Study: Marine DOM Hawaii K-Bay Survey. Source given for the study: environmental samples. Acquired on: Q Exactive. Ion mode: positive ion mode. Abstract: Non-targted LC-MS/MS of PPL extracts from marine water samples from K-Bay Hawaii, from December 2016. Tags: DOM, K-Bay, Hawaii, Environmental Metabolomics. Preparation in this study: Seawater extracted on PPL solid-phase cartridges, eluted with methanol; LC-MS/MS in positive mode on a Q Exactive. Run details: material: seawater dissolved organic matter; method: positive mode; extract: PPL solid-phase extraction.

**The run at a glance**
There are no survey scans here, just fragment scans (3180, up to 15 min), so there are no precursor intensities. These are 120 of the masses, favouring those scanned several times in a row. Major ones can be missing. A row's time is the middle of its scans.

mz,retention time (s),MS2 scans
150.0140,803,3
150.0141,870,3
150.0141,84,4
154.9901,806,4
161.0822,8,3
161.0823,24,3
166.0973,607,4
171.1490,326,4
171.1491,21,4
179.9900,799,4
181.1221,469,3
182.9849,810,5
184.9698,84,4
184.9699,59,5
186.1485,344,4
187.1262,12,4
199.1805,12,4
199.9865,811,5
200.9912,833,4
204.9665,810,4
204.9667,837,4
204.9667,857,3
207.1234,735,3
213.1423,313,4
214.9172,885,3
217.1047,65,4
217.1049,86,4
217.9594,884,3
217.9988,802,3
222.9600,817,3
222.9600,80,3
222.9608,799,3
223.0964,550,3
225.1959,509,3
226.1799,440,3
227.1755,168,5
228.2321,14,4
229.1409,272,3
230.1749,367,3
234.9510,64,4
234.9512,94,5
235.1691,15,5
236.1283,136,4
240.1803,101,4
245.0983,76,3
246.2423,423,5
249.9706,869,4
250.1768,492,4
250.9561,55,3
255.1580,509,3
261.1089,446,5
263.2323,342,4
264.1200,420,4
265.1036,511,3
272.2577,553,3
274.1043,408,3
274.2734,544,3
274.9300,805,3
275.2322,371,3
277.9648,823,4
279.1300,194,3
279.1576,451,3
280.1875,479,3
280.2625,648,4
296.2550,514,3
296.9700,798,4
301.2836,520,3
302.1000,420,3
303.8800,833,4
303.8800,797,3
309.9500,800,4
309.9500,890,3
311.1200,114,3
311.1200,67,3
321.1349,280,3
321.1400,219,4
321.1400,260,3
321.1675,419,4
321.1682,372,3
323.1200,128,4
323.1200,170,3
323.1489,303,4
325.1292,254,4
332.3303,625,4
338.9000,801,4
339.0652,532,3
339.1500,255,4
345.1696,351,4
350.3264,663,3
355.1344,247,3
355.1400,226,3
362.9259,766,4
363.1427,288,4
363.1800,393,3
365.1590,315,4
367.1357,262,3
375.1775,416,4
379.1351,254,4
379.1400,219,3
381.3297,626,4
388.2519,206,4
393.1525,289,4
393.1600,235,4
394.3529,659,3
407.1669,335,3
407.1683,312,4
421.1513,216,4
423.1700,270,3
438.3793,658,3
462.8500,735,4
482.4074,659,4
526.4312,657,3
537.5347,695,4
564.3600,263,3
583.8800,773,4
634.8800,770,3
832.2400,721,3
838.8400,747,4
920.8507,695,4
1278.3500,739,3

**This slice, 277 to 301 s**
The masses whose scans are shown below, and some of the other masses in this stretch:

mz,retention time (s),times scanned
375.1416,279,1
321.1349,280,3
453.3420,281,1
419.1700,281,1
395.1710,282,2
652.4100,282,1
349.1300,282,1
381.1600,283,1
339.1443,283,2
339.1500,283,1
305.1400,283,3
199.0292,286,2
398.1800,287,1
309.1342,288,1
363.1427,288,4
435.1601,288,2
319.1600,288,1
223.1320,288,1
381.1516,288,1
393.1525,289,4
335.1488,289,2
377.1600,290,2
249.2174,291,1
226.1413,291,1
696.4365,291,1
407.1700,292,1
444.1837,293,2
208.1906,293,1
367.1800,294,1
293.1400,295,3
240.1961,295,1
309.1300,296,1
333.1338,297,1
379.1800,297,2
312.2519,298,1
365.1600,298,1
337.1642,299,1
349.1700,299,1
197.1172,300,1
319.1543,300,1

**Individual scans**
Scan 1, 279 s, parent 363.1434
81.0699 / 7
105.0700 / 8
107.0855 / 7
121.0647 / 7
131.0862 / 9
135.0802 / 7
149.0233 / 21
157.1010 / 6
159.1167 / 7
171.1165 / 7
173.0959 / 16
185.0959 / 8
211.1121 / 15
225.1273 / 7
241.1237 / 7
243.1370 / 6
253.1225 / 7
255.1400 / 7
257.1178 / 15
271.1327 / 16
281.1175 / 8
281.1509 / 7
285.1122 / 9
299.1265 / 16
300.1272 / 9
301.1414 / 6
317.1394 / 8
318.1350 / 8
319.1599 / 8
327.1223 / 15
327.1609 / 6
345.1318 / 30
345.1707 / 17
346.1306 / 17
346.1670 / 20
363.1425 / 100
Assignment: Ion C19H23O7+, likely [M+H]+ of C19H22O7; structure open.
Fragment ions:
  81.0699: C6H9+
  105.0700: C8H9+
  107.0855: C8H11+
  121.0647: C8H9O+
  131.0862: C10H11+
  135.0802: C9H11O+
  149.0233: C8H5O3+
  157.1010: C12H13+
  159.1167: C12H15+
  171.1165: C13H15+
  173.0959: C12H13O+
  185.0959: C13H13O+
  211.1121: C15H15O+
  225.1273: C16H17O+
  243.1370: C16H19O2+
  253.1225: C17H17O2+
  257.1178: C16H17O3+
  271.1327: C17H19O3+ (loss of C2H4O4)
  281.1175: C18H17O3+
  285.1122: C17H17O4+ (loss of C2H6O3)
  299.1265: C18H19O4+ (loss of CH2O2 + H2O)
  317.1394: C18H21O5+ (loss of CH2O2)
  327.1223: C19H19O5+ (loss of 2 H2O)
  345.1318: C19H21O6+ (loss of H2O)
  363.1425: C19H23O7+ (precursor)
Possible structures for C19H22O7 [M+H]+ (probability):
  0.17 Nagilactone C, CC(C)c1oc(=O)cc2c1C(O)C1OC(=O)C3(C)C(O)C4OC4C2(C)C13
  0.83 something else

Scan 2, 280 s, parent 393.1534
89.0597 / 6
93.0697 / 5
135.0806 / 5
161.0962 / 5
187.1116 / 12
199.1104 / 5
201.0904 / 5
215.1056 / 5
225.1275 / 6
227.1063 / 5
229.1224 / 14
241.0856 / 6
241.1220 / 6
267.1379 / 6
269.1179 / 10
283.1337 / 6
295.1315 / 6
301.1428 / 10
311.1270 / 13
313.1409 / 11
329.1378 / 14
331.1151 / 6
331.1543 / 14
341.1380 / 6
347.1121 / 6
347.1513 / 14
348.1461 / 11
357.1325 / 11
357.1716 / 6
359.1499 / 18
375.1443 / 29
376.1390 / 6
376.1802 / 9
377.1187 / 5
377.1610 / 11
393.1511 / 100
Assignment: Neutral losses: H2O to 375.1443, 2 H2O to 357.1325, C2H6O to 347.1121, CH2O2 + H2O to 329.1378. Low-mass fragments fit 135.0806 C9H11O+, 93.0697 C7H9+, 89.0597 C4H9O2+. Commonly read as 89.0597 (polyethylene glycol unit), though other structures fit.

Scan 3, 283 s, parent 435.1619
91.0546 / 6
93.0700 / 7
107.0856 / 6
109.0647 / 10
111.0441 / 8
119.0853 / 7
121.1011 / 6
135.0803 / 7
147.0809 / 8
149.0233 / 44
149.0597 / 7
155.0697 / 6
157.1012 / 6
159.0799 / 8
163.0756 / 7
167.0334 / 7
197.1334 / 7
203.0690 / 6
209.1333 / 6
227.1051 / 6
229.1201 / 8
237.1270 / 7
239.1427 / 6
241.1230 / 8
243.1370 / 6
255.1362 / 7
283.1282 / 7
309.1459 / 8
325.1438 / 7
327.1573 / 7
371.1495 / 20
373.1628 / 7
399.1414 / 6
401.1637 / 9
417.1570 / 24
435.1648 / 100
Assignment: Ion formula probably C20H28NaO9+.
Fragment ions:
  91.0546: C7H7+
  93.0700: C7H9+
  107.0856: C8H11+
  109.0647: C7H9O+
  111.0441: C6H7O2+
  119.0853: C9H11+
  121.1011: C9H13+
  135.0803: C9H11O+
  147.0809: C10H11O+
  149.0233: C8H5O3+
  149.0597: C9H9O2+
  155.0697: C8H11O3+
  157.1012: C12H13+
  159.0799: C11H11O+
  163.0756: C10H11O2+
  167.0334: C8H7O4+
  197.1334: C15H17+
  209.1333: C16H17+
  227.1051: C13H16NaO2+
  229.1201: C13H18NaO2+
  237.1270: C17H17O+
  239.1427: C17H19O+
  241.1230: C16H17O2+
  243.1370: C16H19O2+
  255.1362: C15H20NaO2+
  309.1459: C18H22NaO3+
  327.1573: C18H24NaO4+
  373.1628: C19H26NaO6+ (loss of CH2O3)
  435.1648: C20H28NaO9+ (precursor)

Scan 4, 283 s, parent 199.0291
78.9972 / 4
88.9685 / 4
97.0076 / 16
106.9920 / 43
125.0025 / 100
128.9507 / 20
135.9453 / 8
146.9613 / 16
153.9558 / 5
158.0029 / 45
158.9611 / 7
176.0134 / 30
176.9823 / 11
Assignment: Reads as inorganic or metal-containing ion. A better scan would help confirm this.

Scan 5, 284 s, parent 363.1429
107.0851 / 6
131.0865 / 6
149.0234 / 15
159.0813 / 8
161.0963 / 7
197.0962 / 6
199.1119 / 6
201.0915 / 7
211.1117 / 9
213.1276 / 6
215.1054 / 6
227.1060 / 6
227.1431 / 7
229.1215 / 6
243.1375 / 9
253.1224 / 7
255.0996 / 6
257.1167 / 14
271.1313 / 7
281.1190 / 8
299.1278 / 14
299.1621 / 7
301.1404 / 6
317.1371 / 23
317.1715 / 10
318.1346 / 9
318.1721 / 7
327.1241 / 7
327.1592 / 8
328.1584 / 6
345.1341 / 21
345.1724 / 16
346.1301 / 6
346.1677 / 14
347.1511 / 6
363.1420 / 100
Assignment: Ion C19H23O7+, likely [M+H]+ of C19H22O7; structure open.
Fragment ions:
  107.0851: C8H11+
  131.0865: C10H11+
  149.0234: C8H5O3+
  159.0813: C11H11O+
  161.0963: C11H13O+
  197.0962: C14H13O+
  199.1119: C14H15O+
  201.0915: C13H13O2+
  211.1117: C15H15O+
  213.1276: C15H17O+
  227.1060: C15H15O2+
  227.1431: C16H19O+
  229.1215: C15H17O2+
  243.1375: C16H19O2+
  253.1224: C17H17O2+
  257.1167: C16H17O3+
  299.1278: C18H19O4+ (loss of CH2O2 + H2O)
  317.1371: C18H21O5+ (loss of CH2O2)
  327.1241: C19H19O5+ (loss of 2 H2O)
  345.1341: C19H21O6+ (loss of H2O)
  363.1420: C19H23O7+ (precursor)
Possible structures for C19H22O7 [M+H]+ (probability):
  0.07 Nagilactone C, CC(C)c1oc(=O)cc2c1C(O)C1OC(=O)C3(C)C(O)C4OC4C2(C)C13
  0.05 Diosbulbin C, CC12CC(c3ccoc3)OC13CC(OC3=O)C1C(C(=O)O)CC(O)CC12
  0.88 something else

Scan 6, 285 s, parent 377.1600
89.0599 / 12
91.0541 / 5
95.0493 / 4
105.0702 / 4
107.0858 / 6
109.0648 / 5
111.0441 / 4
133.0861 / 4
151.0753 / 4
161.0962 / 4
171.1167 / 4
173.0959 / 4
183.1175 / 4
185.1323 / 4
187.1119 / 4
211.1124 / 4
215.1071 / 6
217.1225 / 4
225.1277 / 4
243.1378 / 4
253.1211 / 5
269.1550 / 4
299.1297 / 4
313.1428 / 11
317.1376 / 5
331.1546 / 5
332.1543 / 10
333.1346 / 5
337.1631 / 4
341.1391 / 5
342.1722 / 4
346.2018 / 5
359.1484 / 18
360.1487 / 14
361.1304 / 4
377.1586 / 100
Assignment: Ion formula probably C20H25O7+.
Fragment ions:
  89.0599: C4H9O2+
  91.0541: C7H7+
  95.0493: C6H7O+
  105.0702: C8H9+
  107.0858: C8H11+
  109.0648: C7H9O+
  111.0441: C6H7O2+
  133.0861: C6H13O3+
  151.0753: C9H11O2+
  161.0962: C11H13O+
  171.1167: C13H15+
  173.0959: C12H13O+
  183.1175: C14H15+
  185.1323: C14H17+
  187.1119: C13H15O+
  211.1124: C15H15O+
  215.1071: C14H15O2+
  217.1225: C14H17O2+
  225.1277: C16H17O+
  243.1378: C16H19O2+
  253.1211: C17H17O2+
  269.1550: C18H21O2+
  313.1428: C19H21O4+ (loss of CH2O2 + H2O)
  317.1376: C18H21O5+ (loss of C2H4O2)
  331.1546: C19H23O5+ (loss of CH2O2)
  333.1346: C18H21O6+ (loss of C2H4O)
  341.1391: C20H21O5+ (loss of 2 H2O)
  359.1484: C20H23O6+ (loss of H2O)
  377.1586: C20H25O7+ (precursor)
Possible structures for C20H24O7 [M+H]+ (probability):
  0.05 Shinjudilactone, CC1=CC(=O)C(O)C2(C)C1CC1OC(=O)CC3C(C)C4(O)C(=O)OCC13C42
  0.05 Abyssomicin T, CC1CC(C)C(O)=C2C(=O)OC34CC(C)(O)C5(C)OC23C(CC42OC52)C1=O
  0.90 something else

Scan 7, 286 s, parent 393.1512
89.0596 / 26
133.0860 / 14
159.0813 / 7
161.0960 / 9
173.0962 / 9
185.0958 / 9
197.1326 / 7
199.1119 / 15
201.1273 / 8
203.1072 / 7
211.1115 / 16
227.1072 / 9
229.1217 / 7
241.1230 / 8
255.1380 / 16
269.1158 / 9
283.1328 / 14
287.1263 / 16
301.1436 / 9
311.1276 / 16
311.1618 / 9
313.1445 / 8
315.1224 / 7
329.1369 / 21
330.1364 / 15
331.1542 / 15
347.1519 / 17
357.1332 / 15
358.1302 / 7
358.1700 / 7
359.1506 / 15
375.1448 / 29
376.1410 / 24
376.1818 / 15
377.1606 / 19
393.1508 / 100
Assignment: Neutral losses: CH2O2 + H2O to 329.1369. Low-mass fragments fit 133.0860 C6H13O3+, 89.0596 C4H9O2+. Commonly read as 133.0860 (polyethylene glycol unit), 89.0596 (polyethylene glycol unit), though other structures fit.

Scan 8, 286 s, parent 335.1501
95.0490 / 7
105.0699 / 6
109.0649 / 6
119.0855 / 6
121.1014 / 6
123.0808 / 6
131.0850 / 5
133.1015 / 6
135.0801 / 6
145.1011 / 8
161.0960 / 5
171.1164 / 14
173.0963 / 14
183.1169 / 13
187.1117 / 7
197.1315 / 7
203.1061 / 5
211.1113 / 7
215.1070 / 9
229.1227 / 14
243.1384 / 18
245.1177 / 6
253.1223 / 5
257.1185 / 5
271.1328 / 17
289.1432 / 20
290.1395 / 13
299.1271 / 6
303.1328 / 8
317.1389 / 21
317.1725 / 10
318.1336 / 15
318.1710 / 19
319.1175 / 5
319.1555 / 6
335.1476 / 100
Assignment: Ion C18H23O6+, likely [M+H]+ of C18H22O6; structure open. A better scan would help confirm this.
Fragment ions:
  95.0490: C6H7O+
  105.0699: C8H9+
  109.0649: C7H9O+
  119.0855: C9H11+
  121.1014: C9H13+
  123.0808: C8H11O+
  131.0850: C10H11+
  133.1015: C10H13+
  135.0801: C9H11O+
  145.1011: C11H13+
  161.0960: C11H13O+
  171.1164: C13H15+
  173.0963: C12H13O+
  183.1169: C14H15+
  187.1117: C13H15O+
  197.1315: C15H17+
  203.1061: C13H15O2+
  211.1113: C15H15O+
  215.1070: C14H15O2+
  229.1227: C15H17O2+
  243.1384: C16H19O2+ (loss of C2H4O4)
  245.1177: C15H17O3+ (loss of C3H6O3)
  253.1223: C17H17O2+
  257.1185: C16H17O3+ (loss of C2H6O3)
  271.1328: C17H19O3+ (loss of CH2O2 + H2O)
  289.1432: C17H21O4+ (loss of CH2O2)
  299.1271: C18H19O4+ (loss of 2 H2O)
  317.1389: C18H21O5+ (loss of H2O)
  319.1175: C17H19O6+ (loss of CH4)
  335.1476: C18H23O6+ (precursor)

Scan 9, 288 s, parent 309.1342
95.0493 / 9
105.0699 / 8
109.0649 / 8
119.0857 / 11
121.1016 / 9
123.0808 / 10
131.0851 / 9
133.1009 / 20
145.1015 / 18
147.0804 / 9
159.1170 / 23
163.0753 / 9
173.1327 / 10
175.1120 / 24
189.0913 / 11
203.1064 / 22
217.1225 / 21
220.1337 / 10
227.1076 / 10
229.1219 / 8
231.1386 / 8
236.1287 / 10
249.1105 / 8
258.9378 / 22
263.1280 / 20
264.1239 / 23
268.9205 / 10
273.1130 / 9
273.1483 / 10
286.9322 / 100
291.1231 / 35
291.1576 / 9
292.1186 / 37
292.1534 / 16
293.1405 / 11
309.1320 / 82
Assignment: Ion formula probably C16H21O6+. A better scan would help confirm this.

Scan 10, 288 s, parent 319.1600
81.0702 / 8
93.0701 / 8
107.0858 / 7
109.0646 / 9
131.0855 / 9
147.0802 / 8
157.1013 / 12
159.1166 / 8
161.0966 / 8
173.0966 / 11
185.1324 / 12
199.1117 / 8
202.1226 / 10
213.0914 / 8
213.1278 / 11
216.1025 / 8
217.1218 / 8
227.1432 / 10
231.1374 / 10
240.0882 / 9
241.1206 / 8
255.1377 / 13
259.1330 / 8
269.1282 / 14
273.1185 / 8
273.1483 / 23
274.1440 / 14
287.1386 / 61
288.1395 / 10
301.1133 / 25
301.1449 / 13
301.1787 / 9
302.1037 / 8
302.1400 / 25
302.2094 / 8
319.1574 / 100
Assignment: Neutral losses: C2H6O to 273.1185. Low-mass fragments fit 107.0858 C8H11+, 93.0701 C7H9+, 81.0702 C6H9+.

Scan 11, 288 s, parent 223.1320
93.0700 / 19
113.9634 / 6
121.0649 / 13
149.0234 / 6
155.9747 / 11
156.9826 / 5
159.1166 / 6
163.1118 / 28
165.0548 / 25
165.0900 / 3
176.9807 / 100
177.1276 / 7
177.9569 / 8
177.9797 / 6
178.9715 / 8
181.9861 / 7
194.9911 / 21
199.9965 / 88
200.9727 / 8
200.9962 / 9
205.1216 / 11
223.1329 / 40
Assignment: Ion C13H19O3+, likely [M+H]+ of C13H18O3; structure open. Much of the strong signal is not assigned to this ion.

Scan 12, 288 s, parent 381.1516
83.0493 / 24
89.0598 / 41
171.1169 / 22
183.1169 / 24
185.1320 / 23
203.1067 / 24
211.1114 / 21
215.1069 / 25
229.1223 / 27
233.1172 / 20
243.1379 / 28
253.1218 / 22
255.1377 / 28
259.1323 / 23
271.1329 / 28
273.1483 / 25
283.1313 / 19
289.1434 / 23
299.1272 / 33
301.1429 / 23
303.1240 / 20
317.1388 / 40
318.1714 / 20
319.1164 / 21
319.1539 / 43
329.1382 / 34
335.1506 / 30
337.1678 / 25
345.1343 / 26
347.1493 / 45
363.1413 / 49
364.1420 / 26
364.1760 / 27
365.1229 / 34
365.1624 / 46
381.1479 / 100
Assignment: Neutral losses: H2O to 363.1413. Low-mass fragments fit 171.1169 C13H15+, 89.0598 C4H9O2+, 83.0493 C5H7O+. Commonly read as 89.0598 (polyethylene glycol unit), though other structures fit.

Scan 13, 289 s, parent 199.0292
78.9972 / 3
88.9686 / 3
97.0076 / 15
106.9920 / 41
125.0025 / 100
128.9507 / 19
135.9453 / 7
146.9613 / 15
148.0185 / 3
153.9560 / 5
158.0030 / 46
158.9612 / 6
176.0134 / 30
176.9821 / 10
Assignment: Reads as inorganic or metal-containing ion. A better scan would help confirm this.

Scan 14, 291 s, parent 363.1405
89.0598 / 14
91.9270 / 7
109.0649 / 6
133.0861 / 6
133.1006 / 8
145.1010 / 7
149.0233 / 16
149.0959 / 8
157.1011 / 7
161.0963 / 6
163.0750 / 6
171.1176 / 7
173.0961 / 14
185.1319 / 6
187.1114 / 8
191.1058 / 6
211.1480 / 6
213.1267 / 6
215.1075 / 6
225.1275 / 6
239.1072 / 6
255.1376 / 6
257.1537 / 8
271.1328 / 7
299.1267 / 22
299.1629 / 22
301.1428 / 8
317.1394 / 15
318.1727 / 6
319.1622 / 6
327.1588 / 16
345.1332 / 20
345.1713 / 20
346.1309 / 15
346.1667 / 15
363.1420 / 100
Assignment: Ion formula probably C17H24NaO7+.
Fragment ions:
  89.0598: C4H9O2+
  109.0649: C7H9O+
  133.0861: C6H13O3+
  133.1006: C10H13+
  145.1010: C11H13+
  149.0233: C8H5O3+
  149.0959: C10H13O+
  157.1011: C12H13+
  161.0963: C11H13O+
  163.0750: C10H11O2+
  171.1176: C13H15+
  173.0961: C12H13O+
  185.1319: C14H17+
  187.1114: C13H15O+
  191.1058: C12H15O2+
  211.1480: C16H19+
  213.1267: C15H17O+
  215.1075: C14H15O2+
  225.1275: C16H17O+
  239.1072: C16H15O2+
  271.1328: C17H19O3+
  299.1267: C16H20NaO4+ (loss of CH2O2 + H2O)
  363.1420: C17H24NaO7+ (precursor)

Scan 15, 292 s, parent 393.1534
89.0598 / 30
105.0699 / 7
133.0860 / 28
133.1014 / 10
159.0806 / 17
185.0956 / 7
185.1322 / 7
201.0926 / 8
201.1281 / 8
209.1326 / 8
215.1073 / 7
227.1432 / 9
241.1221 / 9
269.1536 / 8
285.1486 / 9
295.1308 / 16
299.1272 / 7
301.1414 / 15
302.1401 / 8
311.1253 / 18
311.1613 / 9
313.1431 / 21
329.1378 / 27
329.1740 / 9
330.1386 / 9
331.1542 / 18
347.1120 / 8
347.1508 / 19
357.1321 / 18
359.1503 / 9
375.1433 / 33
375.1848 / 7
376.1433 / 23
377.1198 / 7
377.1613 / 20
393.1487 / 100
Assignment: Neutral losses: H2O to 375.1433, 2 H2O to 357.1321, C2H6O to 347.1120, CH2O2 + H2O to 329.1378. Low-mass fragments fit 133.1014 C10H13+, 133.0860 C6H13O3+, 105.0699 C8H9+, 89.0598 C4H9O2+. Commonly read as 133.0860 (polyethylene glycol unit), 89.0598 (polyethylene glycol unit), though other structures fit.

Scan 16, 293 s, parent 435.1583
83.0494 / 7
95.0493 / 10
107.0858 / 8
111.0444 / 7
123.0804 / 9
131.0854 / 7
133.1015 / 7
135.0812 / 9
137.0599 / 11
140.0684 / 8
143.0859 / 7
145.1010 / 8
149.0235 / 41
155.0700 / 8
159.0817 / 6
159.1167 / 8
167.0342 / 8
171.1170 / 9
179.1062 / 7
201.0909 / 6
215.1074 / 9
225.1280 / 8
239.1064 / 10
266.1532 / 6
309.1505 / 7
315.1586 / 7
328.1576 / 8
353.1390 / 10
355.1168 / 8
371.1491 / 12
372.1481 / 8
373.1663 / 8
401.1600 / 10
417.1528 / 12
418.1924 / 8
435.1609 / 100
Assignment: Low-mass fragments fit 171.1170 C13H15+, 159.1167 C12H15+, 145.1010 C11H13+, 143.0859 C11H11+, 135.0812 C9H11O+, 133.1015 C10H13+, 131.0854 C10H11+, 123.0804 C8H11O+, 111.0444 C6H7O2+, 107.0858 C8H11+, 95.0493 C6H7O+, 83.0494 C5H7O+. Tentative formulas, best first: C21H27N2O6S+, score 0.24.

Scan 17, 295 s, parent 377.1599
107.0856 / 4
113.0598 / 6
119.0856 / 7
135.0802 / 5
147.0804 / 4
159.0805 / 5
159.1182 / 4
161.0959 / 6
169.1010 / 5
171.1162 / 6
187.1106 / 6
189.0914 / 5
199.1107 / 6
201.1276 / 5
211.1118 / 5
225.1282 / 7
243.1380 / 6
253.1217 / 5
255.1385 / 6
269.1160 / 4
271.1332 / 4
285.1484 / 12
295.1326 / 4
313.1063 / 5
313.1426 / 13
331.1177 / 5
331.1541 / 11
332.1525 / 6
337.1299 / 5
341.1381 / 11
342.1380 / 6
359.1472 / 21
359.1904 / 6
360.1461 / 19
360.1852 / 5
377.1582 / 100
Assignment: [M+H]+ of C20H24O7, probably Ailanthone, C=C1C(O)C2(O)OCC34C(CC5C(C)=CC(=O)C(O)C5(C)C23)OC(=O)CC14.
Fragment ions:
  107.0856: C8H11+
  113.0598: C6H9O2+
  119.0856: C9H11+
  135.0802: C9H11O+
  147.0804: C10H11O+
  159.0805: C11H11O+
  161.0959: C11H13O+
  169.1010: C13H13+
  171.1162: C13H15+
  189.0914: C12H13O2+
  199.1107: C14H15O+
  201.1276: C14H17O+
  211.1118: C15H15O+
  225.1282: C16H17O+
  243.1380: C16H19O2+
  253.1217: C17H17O2+
  255.1385: C17H19O2+
  269.1160: C17H17O3+
  271.1332: C17H19O3+
  285.1484: C18H21O3+ (loss of C2H4O4)
  295.1326: C19H19O3+
  313.1063: C18H17O5+
  313.1426: C19H21O4+ (loss of CH2O2 + H2O)
  331.1177: C18H19O6+ (loss of C2H6O)
  331.1541: C19H23O5+ (loss of CH2O2)
  337.1299: C17H21O7+ (loss of C3H4)
  341.1381: C20H21O5+ (loss of 2 H2O)
  359.1472: C20H23O6+ (loss of H2O)
  377.1582: C20H25O7+ (precursor)
Possible structures for C20H24O7 [M+H]+ (probability):
  0.76 Ailanthone, C=C1C(O)C2(O)OCC34C(CC5C(C)=CC(=O)C(O)C5(C)C23)OC(=O)CC14
  0.06 Shinjudilactone, CC1=CC(=O)C(O)C2(C)C1CC1OC(=O)CC3C(C)C4(O)C(=O)OCC13C42
  0.18 something else

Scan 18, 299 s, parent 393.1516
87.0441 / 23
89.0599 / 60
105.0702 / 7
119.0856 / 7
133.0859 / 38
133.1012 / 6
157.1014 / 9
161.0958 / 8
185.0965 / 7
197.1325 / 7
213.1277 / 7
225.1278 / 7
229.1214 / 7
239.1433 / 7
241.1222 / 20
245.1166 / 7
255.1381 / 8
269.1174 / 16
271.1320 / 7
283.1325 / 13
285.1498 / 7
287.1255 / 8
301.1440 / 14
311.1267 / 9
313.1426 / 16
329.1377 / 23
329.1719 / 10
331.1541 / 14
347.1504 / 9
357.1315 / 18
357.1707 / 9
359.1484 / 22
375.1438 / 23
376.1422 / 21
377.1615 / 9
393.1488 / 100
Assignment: Neutral losses: 2 H2O to 357.1315. Low-mass fragments fit 157.1014 C12H13+, 133.1012 C10H13+, 133.0859 C6H13O3+, 119.0856 C9H11+, 105.0702 C8H9+, 89.0599 C4H9O2+, 87.0441 C4H7O2+. Commonly read as 133.0859 (polyethylene glycol unit), 89.0599 (polyethylene glycol unit), though other structures fit.

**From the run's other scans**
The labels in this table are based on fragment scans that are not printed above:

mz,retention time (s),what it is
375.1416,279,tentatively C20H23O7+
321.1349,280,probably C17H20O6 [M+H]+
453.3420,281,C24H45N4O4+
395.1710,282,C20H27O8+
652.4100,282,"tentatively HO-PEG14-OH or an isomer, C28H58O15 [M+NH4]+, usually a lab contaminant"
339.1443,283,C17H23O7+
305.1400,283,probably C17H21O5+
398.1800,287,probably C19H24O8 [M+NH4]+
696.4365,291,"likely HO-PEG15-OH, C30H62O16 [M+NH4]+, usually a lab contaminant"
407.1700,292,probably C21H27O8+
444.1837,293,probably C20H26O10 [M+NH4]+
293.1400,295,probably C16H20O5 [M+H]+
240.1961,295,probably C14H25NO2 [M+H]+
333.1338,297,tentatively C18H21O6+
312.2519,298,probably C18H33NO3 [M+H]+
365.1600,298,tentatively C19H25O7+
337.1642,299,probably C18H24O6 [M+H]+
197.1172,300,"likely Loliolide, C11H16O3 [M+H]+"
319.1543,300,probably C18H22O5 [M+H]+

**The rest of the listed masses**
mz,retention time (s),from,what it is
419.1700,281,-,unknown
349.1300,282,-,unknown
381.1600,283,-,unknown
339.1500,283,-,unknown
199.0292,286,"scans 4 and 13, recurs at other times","probably an inorganic or metal-containing ion (perhaps background, or a peak's tail)"
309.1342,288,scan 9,tentatively C16H21O6+
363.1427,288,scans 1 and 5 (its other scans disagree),probably C19H22O7 [M+H]+
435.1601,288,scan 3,tentatively C20H28NaO9+
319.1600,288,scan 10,unknown
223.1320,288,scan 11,probably C13H18O3 [M+H]+ (the spectrum may be mixed)
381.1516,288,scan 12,unknown
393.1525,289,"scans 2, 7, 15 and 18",unknown
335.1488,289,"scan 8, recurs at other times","probably C18H22O6 [M+H]+ (perhaps background, or a peak's tail)"
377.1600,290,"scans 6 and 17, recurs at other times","likely Ailanthone, C20H24O7 [M+H]+ (perhaps background, or a peak's tail)"
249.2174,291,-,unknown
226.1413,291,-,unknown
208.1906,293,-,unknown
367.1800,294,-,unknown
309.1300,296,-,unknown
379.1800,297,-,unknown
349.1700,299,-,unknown